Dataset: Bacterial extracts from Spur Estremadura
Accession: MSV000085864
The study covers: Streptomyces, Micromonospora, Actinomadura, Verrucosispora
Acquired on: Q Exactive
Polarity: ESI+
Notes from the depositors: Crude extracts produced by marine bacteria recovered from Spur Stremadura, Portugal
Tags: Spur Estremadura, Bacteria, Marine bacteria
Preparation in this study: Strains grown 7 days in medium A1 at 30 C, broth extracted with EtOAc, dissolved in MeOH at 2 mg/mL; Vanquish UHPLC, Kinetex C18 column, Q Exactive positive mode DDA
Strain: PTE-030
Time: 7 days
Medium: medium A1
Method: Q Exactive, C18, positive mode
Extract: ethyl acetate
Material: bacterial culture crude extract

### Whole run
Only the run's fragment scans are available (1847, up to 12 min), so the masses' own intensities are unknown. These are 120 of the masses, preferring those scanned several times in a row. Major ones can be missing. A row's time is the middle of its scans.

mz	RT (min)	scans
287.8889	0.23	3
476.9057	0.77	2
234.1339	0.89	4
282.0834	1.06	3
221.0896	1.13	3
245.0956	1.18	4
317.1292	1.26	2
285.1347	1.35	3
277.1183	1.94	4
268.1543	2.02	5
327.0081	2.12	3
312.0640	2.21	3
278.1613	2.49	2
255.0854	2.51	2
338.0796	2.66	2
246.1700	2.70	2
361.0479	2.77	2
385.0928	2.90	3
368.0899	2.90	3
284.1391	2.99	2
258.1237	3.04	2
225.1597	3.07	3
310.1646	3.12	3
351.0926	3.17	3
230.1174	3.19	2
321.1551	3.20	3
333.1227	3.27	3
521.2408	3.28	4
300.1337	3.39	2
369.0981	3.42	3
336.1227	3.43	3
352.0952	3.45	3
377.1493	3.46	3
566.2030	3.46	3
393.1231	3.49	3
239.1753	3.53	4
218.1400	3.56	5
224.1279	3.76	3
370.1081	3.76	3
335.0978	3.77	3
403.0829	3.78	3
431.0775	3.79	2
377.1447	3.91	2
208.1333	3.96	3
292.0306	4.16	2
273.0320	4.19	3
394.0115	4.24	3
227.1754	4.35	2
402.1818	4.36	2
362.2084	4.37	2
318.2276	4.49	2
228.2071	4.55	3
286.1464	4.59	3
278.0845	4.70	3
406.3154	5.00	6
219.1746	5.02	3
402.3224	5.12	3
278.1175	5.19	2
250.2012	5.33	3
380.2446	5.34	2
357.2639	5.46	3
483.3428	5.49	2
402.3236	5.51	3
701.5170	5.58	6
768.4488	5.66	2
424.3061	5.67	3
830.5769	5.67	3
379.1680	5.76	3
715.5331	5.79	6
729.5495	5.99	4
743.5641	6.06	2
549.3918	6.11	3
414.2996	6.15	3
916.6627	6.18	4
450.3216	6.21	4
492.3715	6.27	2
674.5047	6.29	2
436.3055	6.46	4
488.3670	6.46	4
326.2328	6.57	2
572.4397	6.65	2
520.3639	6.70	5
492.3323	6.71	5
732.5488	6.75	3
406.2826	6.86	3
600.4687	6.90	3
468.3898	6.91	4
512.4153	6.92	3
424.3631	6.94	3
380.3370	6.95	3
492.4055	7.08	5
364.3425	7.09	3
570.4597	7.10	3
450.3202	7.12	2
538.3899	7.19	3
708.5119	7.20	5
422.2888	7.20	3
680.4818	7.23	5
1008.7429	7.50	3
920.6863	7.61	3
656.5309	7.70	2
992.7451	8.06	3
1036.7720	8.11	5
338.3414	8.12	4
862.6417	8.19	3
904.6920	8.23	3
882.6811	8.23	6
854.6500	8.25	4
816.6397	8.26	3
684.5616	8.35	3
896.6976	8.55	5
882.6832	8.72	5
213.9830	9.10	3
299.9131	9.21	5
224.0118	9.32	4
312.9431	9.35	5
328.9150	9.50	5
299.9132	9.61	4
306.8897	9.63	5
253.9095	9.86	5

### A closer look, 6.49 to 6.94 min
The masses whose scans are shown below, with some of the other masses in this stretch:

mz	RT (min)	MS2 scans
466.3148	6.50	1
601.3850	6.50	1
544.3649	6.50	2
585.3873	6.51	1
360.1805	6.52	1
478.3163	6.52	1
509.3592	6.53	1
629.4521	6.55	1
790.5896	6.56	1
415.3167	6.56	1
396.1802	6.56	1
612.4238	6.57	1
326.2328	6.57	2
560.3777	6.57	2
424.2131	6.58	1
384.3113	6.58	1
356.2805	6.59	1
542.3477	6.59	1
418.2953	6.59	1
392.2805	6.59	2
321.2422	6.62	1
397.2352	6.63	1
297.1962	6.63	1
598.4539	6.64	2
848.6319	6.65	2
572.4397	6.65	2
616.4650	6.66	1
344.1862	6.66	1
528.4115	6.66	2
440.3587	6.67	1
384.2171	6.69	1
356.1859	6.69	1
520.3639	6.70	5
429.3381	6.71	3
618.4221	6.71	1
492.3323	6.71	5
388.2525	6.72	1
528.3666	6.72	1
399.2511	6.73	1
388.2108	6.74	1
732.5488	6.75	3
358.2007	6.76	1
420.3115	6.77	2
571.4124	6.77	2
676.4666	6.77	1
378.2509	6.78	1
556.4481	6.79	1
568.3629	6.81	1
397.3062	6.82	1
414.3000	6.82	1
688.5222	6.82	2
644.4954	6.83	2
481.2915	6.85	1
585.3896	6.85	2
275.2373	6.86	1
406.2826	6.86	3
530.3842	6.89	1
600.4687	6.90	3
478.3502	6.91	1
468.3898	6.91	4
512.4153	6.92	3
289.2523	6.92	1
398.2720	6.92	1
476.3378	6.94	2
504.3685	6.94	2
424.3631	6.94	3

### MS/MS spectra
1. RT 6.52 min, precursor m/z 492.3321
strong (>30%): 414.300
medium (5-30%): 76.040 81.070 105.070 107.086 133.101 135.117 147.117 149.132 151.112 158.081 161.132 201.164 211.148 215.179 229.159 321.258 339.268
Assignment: Ion formula C28H46NO6+; adduct and structure open. Estimated probability 0.97. Likely class: Steroids and steroid derivatives.
Peak assignments:
414.300 = C26H40NO3+ (loss of C2H6O3)
339.268 = C24H35O+
229.159 = C16H21O+
215.179 = C16H23+
211.148 = C16H19+
201.164 = C15H21+
161.132 = C12H17+
158.081 = C7H12NO3+
151.112 = C10H15O+
149.132 = C11H17+
147.117 = C11H15+
135.117 = C10H15+
133.101 = C10H13+
107.086 = C8H11+
105.070 = C8H9+
81.070 = C6H9+
76.040 = C2H6NO2+

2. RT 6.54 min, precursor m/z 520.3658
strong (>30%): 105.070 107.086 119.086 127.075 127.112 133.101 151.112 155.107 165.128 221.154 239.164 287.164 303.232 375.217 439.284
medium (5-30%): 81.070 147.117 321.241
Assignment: Ion formula probably C30H50NO6+. Estimated probability 0.70.
Peak assignments:
439.284 = C28H39O4+
375.217 = C22H31O5+
303.232 = C20H31O2+
287.164 = C18H23O3+
239.164 = C14H23O3+
221.154 = C14H21O2+
165.128 = C11H17O+
155.107 = C9H15O2+
151.112 = C10H15O+
147.117 = C11H15+
133.101 = C10H13+
127.112 = C8H15O+
127.075 = C7H11O2+
119.086 = C9H11+
107.086 = C8H11+
105.070 = C8H9+
81.070 = C6H9+

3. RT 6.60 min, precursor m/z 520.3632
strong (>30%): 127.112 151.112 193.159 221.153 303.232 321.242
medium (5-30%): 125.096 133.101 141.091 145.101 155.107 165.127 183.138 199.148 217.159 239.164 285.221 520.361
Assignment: Ion formula probably C30H50NO6+. Estimated probability 0.70.
Peak assignments:
520.361 = C30H50NO6+ (precursor)
321.242 = C20H33O3+
303.232 = C20H31O2+
285.221 = C20H29O+
239.164 = C14H23O3+
221.153 = C14H21O2+
217.159 = C15H21O+
199.148 = C15H19+
193.159 = C13H21O+
183.138 = C11H19O2+
165.127 = C11H17O+
155.107 = C9H15O2+
151.112 = C10H15O+
145.101 = C11H13+
141.091 = C8H13O2+
133.101 = C10H13+
127.112 = C8H15O+
125.096 = C8H13O+

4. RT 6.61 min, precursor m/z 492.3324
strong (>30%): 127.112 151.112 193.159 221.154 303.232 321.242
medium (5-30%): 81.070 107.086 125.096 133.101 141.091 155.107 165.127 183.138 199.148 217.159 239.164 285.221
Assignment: C28H46NO6+; most likely C28H42O6 as [M+NH4]+. No structure assigned. Estimated probability 0.76.
Peak assignments:
321.242 = C20H33O3+
303.232 = C20H31O2+
285.221 = C20H29O+
239.164 = C14H23O3+
221.154 = C14H21O2+
217.159 = C15H21O+
199.148 = C15H19+
193.159 = C13H21O+
183.138 = C11H19O2+
165.127 = C11H17O+
155.107 = C9H15O2+
151.112 = C10H15O+
141.091 = C8H13O2+
133.101 = C10H13+
127.112 = C8H15O+
125.096 = C8H13O+
107.086 = C8H11+
81.070 = C6H9+

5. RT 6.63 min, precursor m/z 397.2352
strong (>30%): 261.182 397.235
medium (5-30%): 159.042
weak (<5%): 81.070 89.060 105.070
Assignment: C23H34NaO4+; most likely C23H34O4 as [M+Na]+. No structure assigned. Estimated probability 0.96. Likely class: Prenol lipids.
Peak assignments:
397.235 = C23H34NaO4+ (precursor)
261.182 = C15H26NaO2+
159.042 = C8H8NaO2+
81.070 = C6H9+

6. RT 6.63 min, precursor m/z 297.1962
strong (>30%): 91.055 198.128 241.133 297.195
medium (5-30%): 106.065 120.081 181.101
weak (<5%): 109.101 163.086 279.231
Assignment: [M+H]+ of C19H24N2O, probably 1,1-dibenzyl-3-tert-butylurea, CC(C)(C)NC(=O)N(Cc1ccccc1)Cc1ccccc1. Estimated probability 0.78. Likely class: Benzene and substituted derivatives.
Peak assignments:
297.195 = C19H25N2O+ (precursor)
241.133 = C15H17N2O+ (loss of C4H8)
198.128 = C14H16N+ (loss of C5H9NO)
181.101 = C14H13+
120.081 = C8H10N+
109.101 = C8H13+
106.065 = C7H8N+
91.055 = C7H7+ benzyl/tropylium
Chance of each structure for C19H24N2O [M+H]+:
1,1-dibenzyl-3-tert-butylurea, CC(C)(C)NC(=O)N(Cc1ccccc1)Cc1ccccc1 (0.78)
something else (0.22)

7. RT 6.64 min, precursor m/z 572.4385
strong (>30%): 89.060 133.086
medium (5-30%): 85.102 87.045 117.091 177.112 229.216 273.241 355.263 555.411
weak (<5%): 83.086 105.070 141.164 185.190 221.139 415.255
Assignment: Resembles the [M+NH4]+ spectrum of Polidocanol (CCCCCCCCCCCCOCCOCCOCCOCCOCCOCCOCCOCCOCCO, m/z 600.4681); the precursor differs by -C2H4. Formula C28H58O10, [M+NH4]+. Reads as C2H4 fewer (chain two carbons shorter). The formula is firmer than the structure.
Peak assignments:
555.411 = C28H59O10+ (loss of NH3)
415.255 = C18H39O10+
273.241 = C16H33O3+
229.216 = C14H29O2+
221.139 = C10H21O5+
185.190 = C12H25O+
177.112 = C8H17O4+
141.164 = C10H21+
133.086 = C6H13O3+
117.091 = C6H13O2+
89.060 = C4H9O2+
87.045 = C4H7O2+
85.102 = C6H13+
83.086 = C6H11+

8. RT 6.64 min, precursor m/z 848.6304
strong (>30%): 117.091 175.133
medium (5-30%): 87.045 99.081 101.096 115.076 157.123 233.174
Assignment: [M+NH4]+ of C42H86O15, probably CC(O)COC(C)COC(C)COC(C)COC(C)COC(C)COC(C)COC(C)COC(C)COC(C)COC(C)COC(C)COC(C)COC(C)CO. Estimated probability 0.78. Likely class: Organooxygen compounds.
Peak assignments:
233.174 = C12H25O4+
175.133 = C9H19O3+
157.123 = C9H17O2+
117.091 = C6H13O2+
115.076 = C6H11O2+
101.096 = C6H13O+
99.081 = C6H11O+
87.045 = C4H7O2+
Chance of each structure for C42H86O15 [M+NH4]+:
CC(O)COC(C)COC(C)COC(C)COC(C)COC(C)COC(C)COC(C)COC(C)COC(C)COC(C)COC(C)COC(C)COC(C)CO (0.78)
something else (0.22)

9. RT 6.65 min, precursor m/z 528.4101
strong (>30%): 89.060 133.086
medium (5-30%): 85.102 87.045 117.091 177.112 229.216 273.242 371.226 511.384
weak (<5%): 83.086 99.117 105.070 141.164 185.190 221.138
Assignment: Tentatively CCCCCCCCCCOCCOCCOCCOCCOCCOCCOCCOCCO or a related isomer (C26H54O9, [M+NH4]+). Estimated probability 0.69. Likely class: Organooxygen compounds.
Peak assignments:
511.384 = C26H55O9+ (loss of NH3)
371.226 = C16H35O9+
273.242 = C16H33O3+
229.216 = C14H29O2+
177.112 = C8H17O4+
133.086 = C6H13O3+
117.091 = C6H13O2+
105.070 = C8H9+
89.060 = C4H9O2+
87.045 = C4H7O2+
85.102 = C6H13+
83.086 = C6H11+

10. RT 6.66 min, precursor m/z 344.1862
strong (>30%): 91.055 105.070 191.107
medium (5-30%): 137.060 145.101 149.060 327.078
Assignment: Ion formula probably C20H26NO4+. Estimated probability 0.83.
Peak assignments:
191.107 = C12H15O2+
149.060 = C9H9O2+
145.101 = C11H13+
137.060 = C8H9O2+
105.070 = C8H9+
91.055 = C7H7+

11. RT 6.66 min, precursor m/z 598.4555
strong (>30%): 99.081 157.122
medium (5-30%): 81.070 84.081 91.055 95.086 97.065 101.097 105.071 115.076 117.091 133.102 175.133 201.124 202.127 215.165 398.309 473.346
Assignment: C30H64NO10+; most likely C30H60O10 as [M+NH4]+. No structure assigned. Estimated probability 0.86. Likely class: Organooxygen compounds.
Peak assignments:
215.165 = C12H23O3+
175.133 = C9H19O3+
157.122 = C9H17O2+
133.102 = C10H13+
117.091 = C6H13O2+
115.076 = C6H11O2+
101.097 = C6H13O+
99.081 = C6H11O+
97.065 = C6H9O+
95.086 = C7H11+
91.055 = C7H7+
81.070 = C6H9+
Chance of each structure for C30H60O10 [M+NH4]+:
C=CCOCC(C)OCC(C)OCC(C)OCC(C)OCC(C)OCC(C)OCC(C)OCC(C)OCC(C)O (in silico) (0.16)
C=CCOC(C)COC(C)COC(C)COC(C)COC(C)COC(C)COC(C)COC(C)COC(C)CO (in silico) (0.04)
1,5,9,13,17,21,25,29,33,37-decaoxacyclotetracontane, C1COCCCOCCCOCCCOCCCOCCCOCCCOCCCOCCCOCCCOC1 (0.03)
something else (0.77)

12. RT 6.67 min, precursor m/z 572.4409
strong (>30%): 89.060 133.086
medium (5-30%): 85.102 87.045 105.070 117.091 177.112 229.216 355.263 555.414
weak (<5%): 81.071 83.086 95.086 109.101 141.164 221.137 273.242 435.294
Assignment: C28H62NO10+; most likely C28H58O10 as [M+NH4]+. No structure assigned. Estimated probability 0.93. Likely class: Organooxygen compounds.
Peak assignments:
273.242 = C16H33O3+
229.216 = C14H29O2+
177.112 = C8H17O4+
141.164 = C10H21+
133.086 = C6H13O3+
117.091 = C6H13O2+
109.101 = C8H13+
105.070 = C8H9+
95.086 = C7H11+
89.060 = C4H9O2+
87.045 = C4H7O2+
85.102 = C6H13+
Chance of each structure for C28H58O10 [M+NH4]+:
CCCCCCCCCCOCCOCCOCCOCCOCCOCCOCCOCCOCCO (0.46)
CC(C)CCCCCCCOCCOCCOCCOCCOCCOCCOCCOCCOCCO (0.05)
something else (0.49)

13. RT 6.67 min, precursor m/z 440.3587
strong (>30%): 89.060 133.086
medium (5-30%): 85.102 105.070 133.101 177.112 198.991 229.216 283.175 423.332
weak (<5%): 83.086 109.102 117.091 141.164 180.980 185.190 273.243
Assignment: C22H50NO7+; most likely C22H46O7 as [M+NH4]+. No structure assigned. Estimated probability 0.97. Likely class: Organooxygen compounds.
Peak assignments:
423.332 = C22H47O7+ (loss of NH3)
283.175 = C12H27O7+
229.216 = C14H29O2+
185.190 = C12H25O+
177.112 = C8H17O4+
133.101 = C10H13+
133.086 = C6H13O3+
105.070 = C8H9+
89.060 = C4H9O2+
85.102 = C6H13+
Chance of each structure for C22H46O7 [M+NH4]+:
CCCCCCCCCCOCCOCCOCCOCCOCCOCCO (0.45)
CC(C)CCCCCCCOCCOCCOCCOCCOCCOCCO (0.06)
something else (0.49)

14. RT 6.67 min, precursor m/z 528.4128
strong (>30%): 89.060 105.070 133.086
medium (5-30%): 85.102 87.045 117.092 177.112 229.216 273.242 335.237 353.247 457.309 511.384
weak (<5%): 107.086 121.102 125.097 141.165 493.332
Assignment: C26H58NO9+; most likely C26H54O9 as [M+NH4]+. No structure assigned. Estimated probability 0.96. Likely class: Organooxygen compounds.
Peak assignments:
511.384 = C26H55O9+ (loss of NH3)
273.242 = C16H33O3+
229.216 = C14H29O2+
177.112 = C8H17O4+
141.165 = C10H21+
133.086 = C6H13O3+
125.097 = C8H13O+
121.102 = C9H13+
117.092 = C6H13O2+
107.086 = C8H11+
105.070 = C8H9+
89.060 = C4H9O2+
87.045 = C4H7O2+
85.102 = C6H13+
Chance of each structure for C26H54O9 [M+NH4]+:
CCCCCCCCCCOCCOCCOCCOCCOCCOCCOCCOCCO (0.46)
CC(C)CCCCCCCOCCOCCOCCOCCOCCOCCOCCOCCO (0.05)
something else (0.49)

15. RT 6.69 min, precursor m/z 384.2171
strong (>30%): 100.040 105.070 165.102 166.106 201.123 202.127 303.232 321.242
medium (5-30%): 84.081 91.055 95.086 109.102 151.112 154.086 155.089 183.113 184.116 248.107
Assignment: Ion formula probably C23H30NO4+. Some main peaks are unassigned, so the spectrum may be mixed.

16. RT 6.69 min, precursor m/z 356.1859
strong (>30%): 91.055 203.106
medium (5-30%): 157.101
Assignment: Ion formula C21H26NO4+; adduct and structure open. Estimated probability 0.99.
Peak assignments:
203.106 = C13H15O2+
157.101 = C12H13+
91.055 = C7H7+

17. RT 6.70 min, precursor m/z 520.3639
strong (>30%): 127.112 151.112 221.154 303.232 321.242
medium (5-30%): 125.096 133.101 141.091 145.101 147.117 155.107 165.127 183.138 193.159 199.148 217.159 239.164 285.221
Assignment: Ion formula probably C30H50NO6+. Estimated probability 0.70.
Peak assignments:
321.242 = C20H33O3+
303.232 = C20H31O2+
285.221 = C20H29O+
239.164 = C14H23O3+
221.154 = C14H21O2+
217.159 = C15H21O+
199.148 = C15H19+
193.159 = C13H21O+
183.138 = C11H19O2+
165.127 = C11H17O+
155.107 = C9H15O2+
151.112 = C10H15O+
147.117 = C11H15+
145.101 = C11H13+
141.091 = C8H13O2+
133.101 = C10H13+
127.112 = C8H15O+
125.096 = C8H13O+

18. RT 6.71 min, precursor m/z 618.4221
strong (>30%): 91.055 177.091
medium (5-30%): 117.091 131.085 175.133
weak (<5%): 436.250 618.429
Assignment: Ranked ion formulas (unconfirmed): C32H60NO10+ 0.66. The first would be C32H56O10 as [M+NH4]+. Under C32H60NO10+: assigned ions: 177.091 C11H13O2+, 175.133 C9H19O3+, 131.085 C10H11+, 117.091 C6H13O2+, 91.055 C7H7+. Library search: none.

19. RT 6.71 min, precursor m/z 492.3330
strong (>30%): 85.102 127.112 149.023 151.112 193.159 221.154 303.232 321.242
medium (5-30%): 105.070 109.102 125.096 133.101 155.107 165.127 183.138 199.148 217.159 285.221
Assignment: C28H46NO6+; most likely C28H42O6 as [M+NH4]+. No structure assigned. Estimated probability 0.76.
Peak assignments:
321.242 = C20H33O3+
303.232 = C20H31O2+
285.221 = C20H29O+
221.154 = C14H21O2+
217.159 = C15H21O+
199.148 = C15H19+
193.159 = C13H21O+
183.138 = C11H19O2+
165.127 = C11H17O+
155.107 = C9H15O2+
151.112 = C10H15O+
149.023 = C8H5O3+
133.101 = C10H13+
127.112 = C8H15O+
125.096 = C8H13O+
109.102 = C8H13+
105.070 = C8H9+
85.102 = C6H13+
Chance of each structure for C28H42O6 [M+NH4]+:
Ambruticin, CCC1OC(C(C)=CC(C)C=CC2C(C)C2C=CC2OC(CC(=O)O)CC(O)C2O)CC=C1C (0.10)
something else (0.90)

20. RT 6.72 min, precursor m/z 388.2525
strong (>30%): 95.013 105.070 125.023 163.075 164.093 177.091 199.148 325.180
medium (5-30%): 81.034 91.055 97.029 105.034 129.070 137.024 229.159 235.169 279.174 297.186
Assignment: By mass alone: 129.070 C10H9+, 125.023 C6H5O3+, 105.070 C8H9+, 97.029 C5H5O2+, 95.013 C5H3O2+, 91.055 C7H7+, 81.034 C5H5O+. No formula scored well. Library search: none.

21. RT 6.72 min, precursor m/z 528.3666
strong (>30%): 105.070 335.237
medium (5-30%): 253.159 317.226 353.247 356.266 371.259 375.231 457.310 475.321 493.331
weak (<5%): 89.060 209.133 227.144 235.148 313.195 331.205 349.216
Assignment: C32H50NO5+; most likely C32H46O5 as [M+NH4]+. No structure assigned. Estimated probability 0.93. Likely class: Steroids and steroid derivatives.
Peak assignments:
493.331 = C32H45O4+ (loss of H2O + NH3)
475.321 = C32H43O3+ (loss of 2 H2O + NH3)
457.310 = C32H41O2+
371.259 = C24H35O3+
353.247 = C24H33O2+
335.237 = C24H31O+
253.159 = C18H21O+
235.148 = C18H19+
227.144 = C16H19O+
209.133 = C16H17+
105.070 = C8H9+

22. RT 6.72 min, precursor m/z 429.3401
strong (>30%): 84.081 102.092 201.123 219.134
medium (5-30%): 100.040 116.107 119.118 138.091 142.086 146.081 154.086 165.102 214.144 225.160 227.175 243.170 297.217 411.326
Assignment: By mass alone: 165.102 C9H13N2O+, 146.081 C6H12NO3+, 142.086 C7H12NO2+, 138.091 C8H12NO+, 119.118 C5H15N2O+, 116.107 C6H14NO+, 102.092 C5H12NO+, 100.040 C4H6NO2+, 84.081 C5H10N+. No formula scored well. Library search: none.

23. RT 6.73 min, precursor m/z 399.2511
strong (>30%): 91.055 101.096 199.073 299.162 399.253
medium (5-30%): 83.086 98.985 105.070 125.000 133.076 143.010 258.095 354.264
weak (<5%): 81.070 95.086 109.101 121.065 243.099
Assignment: [M+H]+ of C18H39O7P, probably Tri(butoxyethyl)phosphate, CCCCOCCOP(=O)(OCCOCCCC)OCCOCCCC. Estimated probability 0.90. Likely class: Organic phosphoric acids and derivatives.
Peak assignments:
399.253 = C18H40O7P+ (precursor)
299.162 = C12H28O6P+
199.073 = C6H16O5P+
143.010 = C2H8O5P+
125.000 = C2H6O4P+
121.065 = C8H9O+
109.101 = C8H13+
105.070 = C8H9+
101.096 = C6H13O+
98.985 = H4O4P+
95.086 = C7H11+
91.055 = C7H7+
83.086 = C6H11+
81.070 = C6H9+
Chance of each structure for C18H39O7P [M+H]+:
Tri(butoxyethyl)phosphate, CCCCOCCOP(=O)(OCCOCCCC)OCCOCCCC (0.90)
something else (0.10)

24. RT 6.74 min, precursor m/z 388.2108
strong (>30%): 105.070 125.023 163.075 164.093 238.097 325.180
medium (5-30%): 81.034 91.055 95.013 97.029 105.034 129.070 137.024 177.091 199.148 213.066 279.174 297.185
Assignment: Ion formula C22H30NO5+; adduct and structure open. This scan alone may not settle the call. Estimated probability 0.92.
Peak assignments:
325.180 = C21H25O3+ (loss of CH5NO2)
297.185 = C20H25O2+ (loss of C2H5NO3)
279.174 = C20H23O+
199.148 = C15H19+
177.091 = C11H13O2+
163.075 = C10H11O2+
137.024 = C7H5O3+
129.070 = C10H9+
125.023 = C6H5O3+
105.070 = C8H9+
105.034 = C7H5O+
97.029 = C5H5O2+
95.013 = C5H3O2+
91.055 = C7H7+
81.034 = C5H5O+

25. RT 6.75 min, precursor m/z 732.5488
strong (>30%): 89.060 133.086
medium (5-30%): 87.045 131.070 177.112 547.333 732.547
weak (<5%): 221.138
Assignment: Tentatively CCCCCCCCCCCCOCCOCCOCCOCCOCCOCCOCCOCCOCCOCCOCCOCCO or a related isomer (C36H74O13, [M+NH4]+). Estimated probability 0.53. Likely class: Organooxygen compounds.
Peak assignments:
732.547 = C36H78NO13+ (precursor)
547.333 = C24H51O13+
221.138 = C10H21O5+
177.112 = C8H17O4+
133.086 = C6H13O3+
131.070 = C6H11O3+
89.060 = C4H9O2+
87.045 = C4H7O2+

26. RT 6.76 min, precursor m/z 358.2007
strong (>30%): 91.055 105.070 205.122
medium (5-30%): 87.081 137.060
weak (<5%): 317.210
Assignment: Ion formula probably C21H28NO4+. Estimated probability 0.74.
Peak assignments:
205.122 = C13H17O2+
137.060 = C8H9O2+
105.070 = C8H9+
91.055 = C7H7+
87.081 = C5H11O+

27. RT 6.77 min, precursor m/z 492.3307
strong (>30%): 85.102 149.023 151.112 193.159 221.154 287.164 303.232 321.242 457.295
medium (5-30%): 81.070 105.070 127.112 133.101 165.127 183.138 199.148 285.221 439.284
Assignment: C28H46NO6+; most likely C28H42O6 as [M+NH4]+. No structure assigned. Estimated probability 0.76.
Peak assignments:
457.295 = C28H41O5+ (loss of H2O + NH3)
439.284 = C28H39O4+ (loss of 2 H2O + NH3)
321.242 = C20H33O3+
303.232 = C20H31O2+
287.164 = C18H23O3+
285.221 = C20H29O+
221.154 = C14H21O2+
199.148 = C15H19+
193.159 = C13H21O+
183.138 = C11H19O2+
165.127 = C11H17O+
151.112 = C10H15O+
149.023 = C8H5O3+
133.101 = C10H13+
127.112 = C8H15O+
105.070 = C8H9+
85.102 = C6H13+
81.070 = C6H9+
Chance of each structure for C28H42O6 [M+NH4]+:
Ambruticin, CCC1OC(C(C)=CC(C)C=CC2C(C)C2C=CC2OC(CC(=O)O)CC(O)C2O)CC=C1C (0.10)
something else (0.90)

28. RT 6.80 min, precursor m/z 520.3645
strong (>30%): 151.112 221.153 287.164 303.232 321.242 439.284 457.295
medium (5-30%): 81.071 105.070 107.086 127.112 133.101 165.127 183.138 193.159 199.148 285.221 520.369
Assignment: Ion formula probably C30H50NO6+. Estimated probability 0.70.
Peak assignments:
520.369 = C30H50NO6+ (precursor)
457.295 = C28H41O5+
439.284 = C28H39O4+
321.242 = C20H33O3+
303.232 = C20H31O2+
287.164 = C18H23O3+
285.221 = C20H29O+
221.153 = C14H21O2+
199.148 = C15H19+
193.159 = C13H21O+
183.138 = C11H19O2+
165.127 = C11H17O+
151.112 = C10H15O+
133.101 = C10H13+
127.112 = C8H15O+
107.086 = C8H11+
105.070 = C8H9+
81.071 = C6H9+

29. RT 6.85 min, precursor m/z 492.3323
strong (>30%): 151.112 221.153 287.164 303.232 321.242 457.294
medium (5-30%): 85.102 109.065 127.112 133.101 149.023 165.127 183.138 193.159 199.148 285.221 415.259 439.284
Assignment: C28H46NO6+; most likely C28H42O6 as [M+NH4]+. No structure assigned. Estimated probability 0.76.
Peak assignments:
457.294 = C28H41O5+ (loss of H2O + NH3)
439.284 = C28H39O4+ (loss of 2 H2O + NH3)
321.242 = C20H33O3+
303.232 = C20H31O2+
287.164 = C18H23O3+
285.221 = C20H29O+
221.153 = C14H21O2+
199.148 = C15H19+
193.159 = C13H21O+
183.138 = C11H19O2+
165.127 = C11H17O+
151.112 = C10H15O+
149.023 = C8H5O3+
133.101 = C10H13+
127.112 = C8H15O+
109.065 = C7H9O+
85.102 = C6H13+

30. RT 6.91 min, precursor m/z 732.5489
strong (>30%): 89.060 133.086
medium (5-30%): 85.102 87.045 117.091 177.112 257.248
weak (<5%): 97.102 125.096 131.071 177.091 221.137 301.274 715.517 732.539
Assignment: Tentatively CCCCCCCCCCCCOCCOCCOCCOCCOCCOCCOCCOCCOCCOCCOCCOCCO or a related isomer (C36H74O13, [M+NH4]+). Estimated probability 0.54. Likely class: Organooxygen compounds.
Peak assignments:
732.539 = C36H78NO13+ (precursor)
715.517 = C36H75O13+ (loss of NH3)
257.248 = C16H33O2+
177.112 = C8H17O4+
133.086 = C6H13O3+
131.071 = C6H11O3+
125.096 = C8H13O+
117.091 = C6H13O2+
97.102 = C7H13+
89.060 = C4H9O2+
87.045 = C4H7O2+
85.102 = C6H13+

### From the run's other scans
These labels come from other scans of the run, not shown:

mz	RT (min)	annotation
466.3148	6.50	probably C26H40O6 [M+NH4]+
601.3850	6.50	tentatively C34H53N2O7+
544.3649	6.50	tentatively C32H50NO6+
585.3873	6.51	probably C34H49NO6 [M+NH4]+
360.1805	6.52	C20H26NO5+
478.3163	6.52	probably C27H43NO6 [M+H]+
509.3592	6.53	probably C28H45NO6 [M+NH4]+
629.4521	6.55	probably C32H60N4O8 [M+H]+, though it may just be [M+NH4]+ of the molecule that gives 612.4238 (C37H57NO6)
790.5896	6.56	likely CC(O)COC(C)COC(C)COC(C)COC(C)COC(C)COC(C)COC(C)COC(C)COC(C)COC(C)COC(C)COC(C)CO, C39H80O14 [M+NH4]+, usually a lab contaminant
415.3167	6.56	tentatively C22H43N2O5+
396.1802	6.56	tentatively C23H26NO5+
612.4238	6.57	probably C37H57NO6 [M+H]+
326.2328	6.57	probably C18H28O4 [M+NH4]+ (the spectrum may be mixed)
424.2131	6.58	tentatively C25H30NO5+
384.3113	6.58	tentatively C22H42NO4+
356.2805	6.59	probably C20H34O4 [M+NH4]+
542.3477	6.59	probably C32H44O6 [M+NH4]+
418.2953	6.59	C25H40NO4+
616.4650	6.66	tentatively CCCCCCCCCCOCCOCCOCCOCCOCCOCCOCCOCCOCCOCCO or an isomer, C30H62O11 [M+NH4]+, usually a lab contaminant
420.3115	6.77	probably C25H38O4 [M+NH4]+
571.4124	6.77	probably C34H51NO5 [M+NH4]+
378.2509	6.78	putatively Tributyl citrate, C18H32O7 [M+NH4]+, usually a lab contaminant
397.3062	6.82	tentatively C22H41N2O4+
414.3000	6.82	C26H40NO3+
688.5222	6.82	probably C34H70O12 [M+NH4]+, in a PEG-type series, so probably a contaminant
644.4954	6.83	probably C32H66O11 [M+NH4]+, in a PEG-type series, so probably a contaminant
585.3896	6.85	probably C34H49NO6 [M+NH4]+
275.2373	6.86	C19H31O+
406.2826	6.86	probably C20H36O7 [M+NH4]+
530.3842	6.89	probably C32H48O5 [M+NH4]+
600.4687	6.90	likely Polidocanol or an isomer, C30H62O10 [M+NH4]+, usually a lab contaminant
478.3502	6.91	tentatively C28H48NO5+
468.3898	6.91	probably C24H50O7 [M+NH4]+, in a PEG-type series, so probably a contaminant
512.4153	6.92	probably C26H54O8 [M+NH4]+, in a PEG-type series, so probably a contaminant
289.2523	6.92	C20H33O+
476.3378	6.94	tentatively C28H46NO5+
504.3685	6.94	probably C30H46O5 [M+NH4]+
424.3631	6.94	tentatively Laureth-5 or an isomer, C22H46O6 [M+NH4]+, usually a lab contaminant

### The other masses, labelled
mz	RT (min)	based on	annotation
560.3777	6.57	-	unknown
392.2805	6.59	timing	probably [M+NH4]+ of the molecule that gives 397.2352 (C23H34O4)
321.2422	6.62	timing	probably [M+H-H2O]+ of the molecule that gives 356.2805 (C20H34O4)
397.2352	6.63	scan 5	probably C23H34O4 [M+Na]+
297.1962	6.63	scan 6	likely 1,1-dibenzyl-3-tert-butylurea, C19H24N2O [M+H]+
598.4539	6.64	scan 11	probably C30H60O10 [M+NH4]+
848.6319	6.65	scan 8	likely CC(O)COC(C)COC(C)COC(C)COC(C)COC(C)COC(C)COC(C)COC(C)COC(C)COC(C)COC(C)COC(C)COC(C)CO, C42H86O15 [M+NH4]+, usually a lab contaminant
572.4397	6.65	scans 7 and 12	probably C28H58O10 [M+NH4]+, in a PEG-type series, so probably a contaminant
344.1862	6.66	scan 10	tentatively C20H26NO4+
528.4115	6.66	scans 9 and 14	tentatively CCCCCCCCCCOCCOCCOCCOCCOCCOCCOCCOCCO or an isomer, C26H54O9 [M+NH4]+, usually a lab contaminant
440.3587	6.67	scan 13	probably C22H46O7 [M+NH4]+, in a PEG-type series, so probably a contaminant
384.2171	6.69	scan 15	tentatively C23H30NO4+ (the spectrum may be mixed)
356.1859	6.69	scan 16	C21H26NO4+
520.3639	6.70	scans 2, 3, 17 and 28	tentatively C30H50NO6+
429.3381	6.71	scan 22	unknown
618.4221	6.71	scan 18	unknown
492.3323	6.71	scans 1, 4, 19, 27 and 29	probably C28H42O6 [M+NH4]+
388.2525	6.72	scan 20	unknown
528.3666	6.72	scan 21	probably C32H46O5 [M+NH4]+
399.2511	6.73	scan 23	likely Tri(butoxyethyl)phosphate, C18H39O7P [M+H]+, usually a lab contaminant
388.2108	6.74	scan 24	probably C22H30NO5+
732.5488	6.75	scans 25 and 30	tentatively CCCCCCCCCCCCOCCOCCOCCOCCOCCOCCOCCOCCOCCOCCOCCOCCO or an isomer, C36H74O13 [M+NH4]+, usually a lab contaminant
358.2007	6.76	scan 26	tentatively C21H28NO4+
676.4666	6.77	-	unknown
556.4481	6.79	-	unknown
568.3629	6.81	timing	probably [M+H]+ of the molecule that gives 585.3896 (C34H49NO6)
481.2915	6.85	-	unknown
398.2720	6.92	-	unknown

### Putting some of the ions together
- At 6.59 min, 2 masses probably come from one molecule, C20H34O4: 356.2805 [M+NH4]+ and 321.2422 [M+H-H2O]+.
- At 6.63 min, 2 masses probably come from one molecule, C23H34O4: 397.2352 [M+Na]+ and 392.2805 [M+NH4]+.
- At 6.85 min, 2 masses probably come from one molecule, C34H49NO6: 585.3896 [M+NH4]+ and 568.3629 [M+H]+.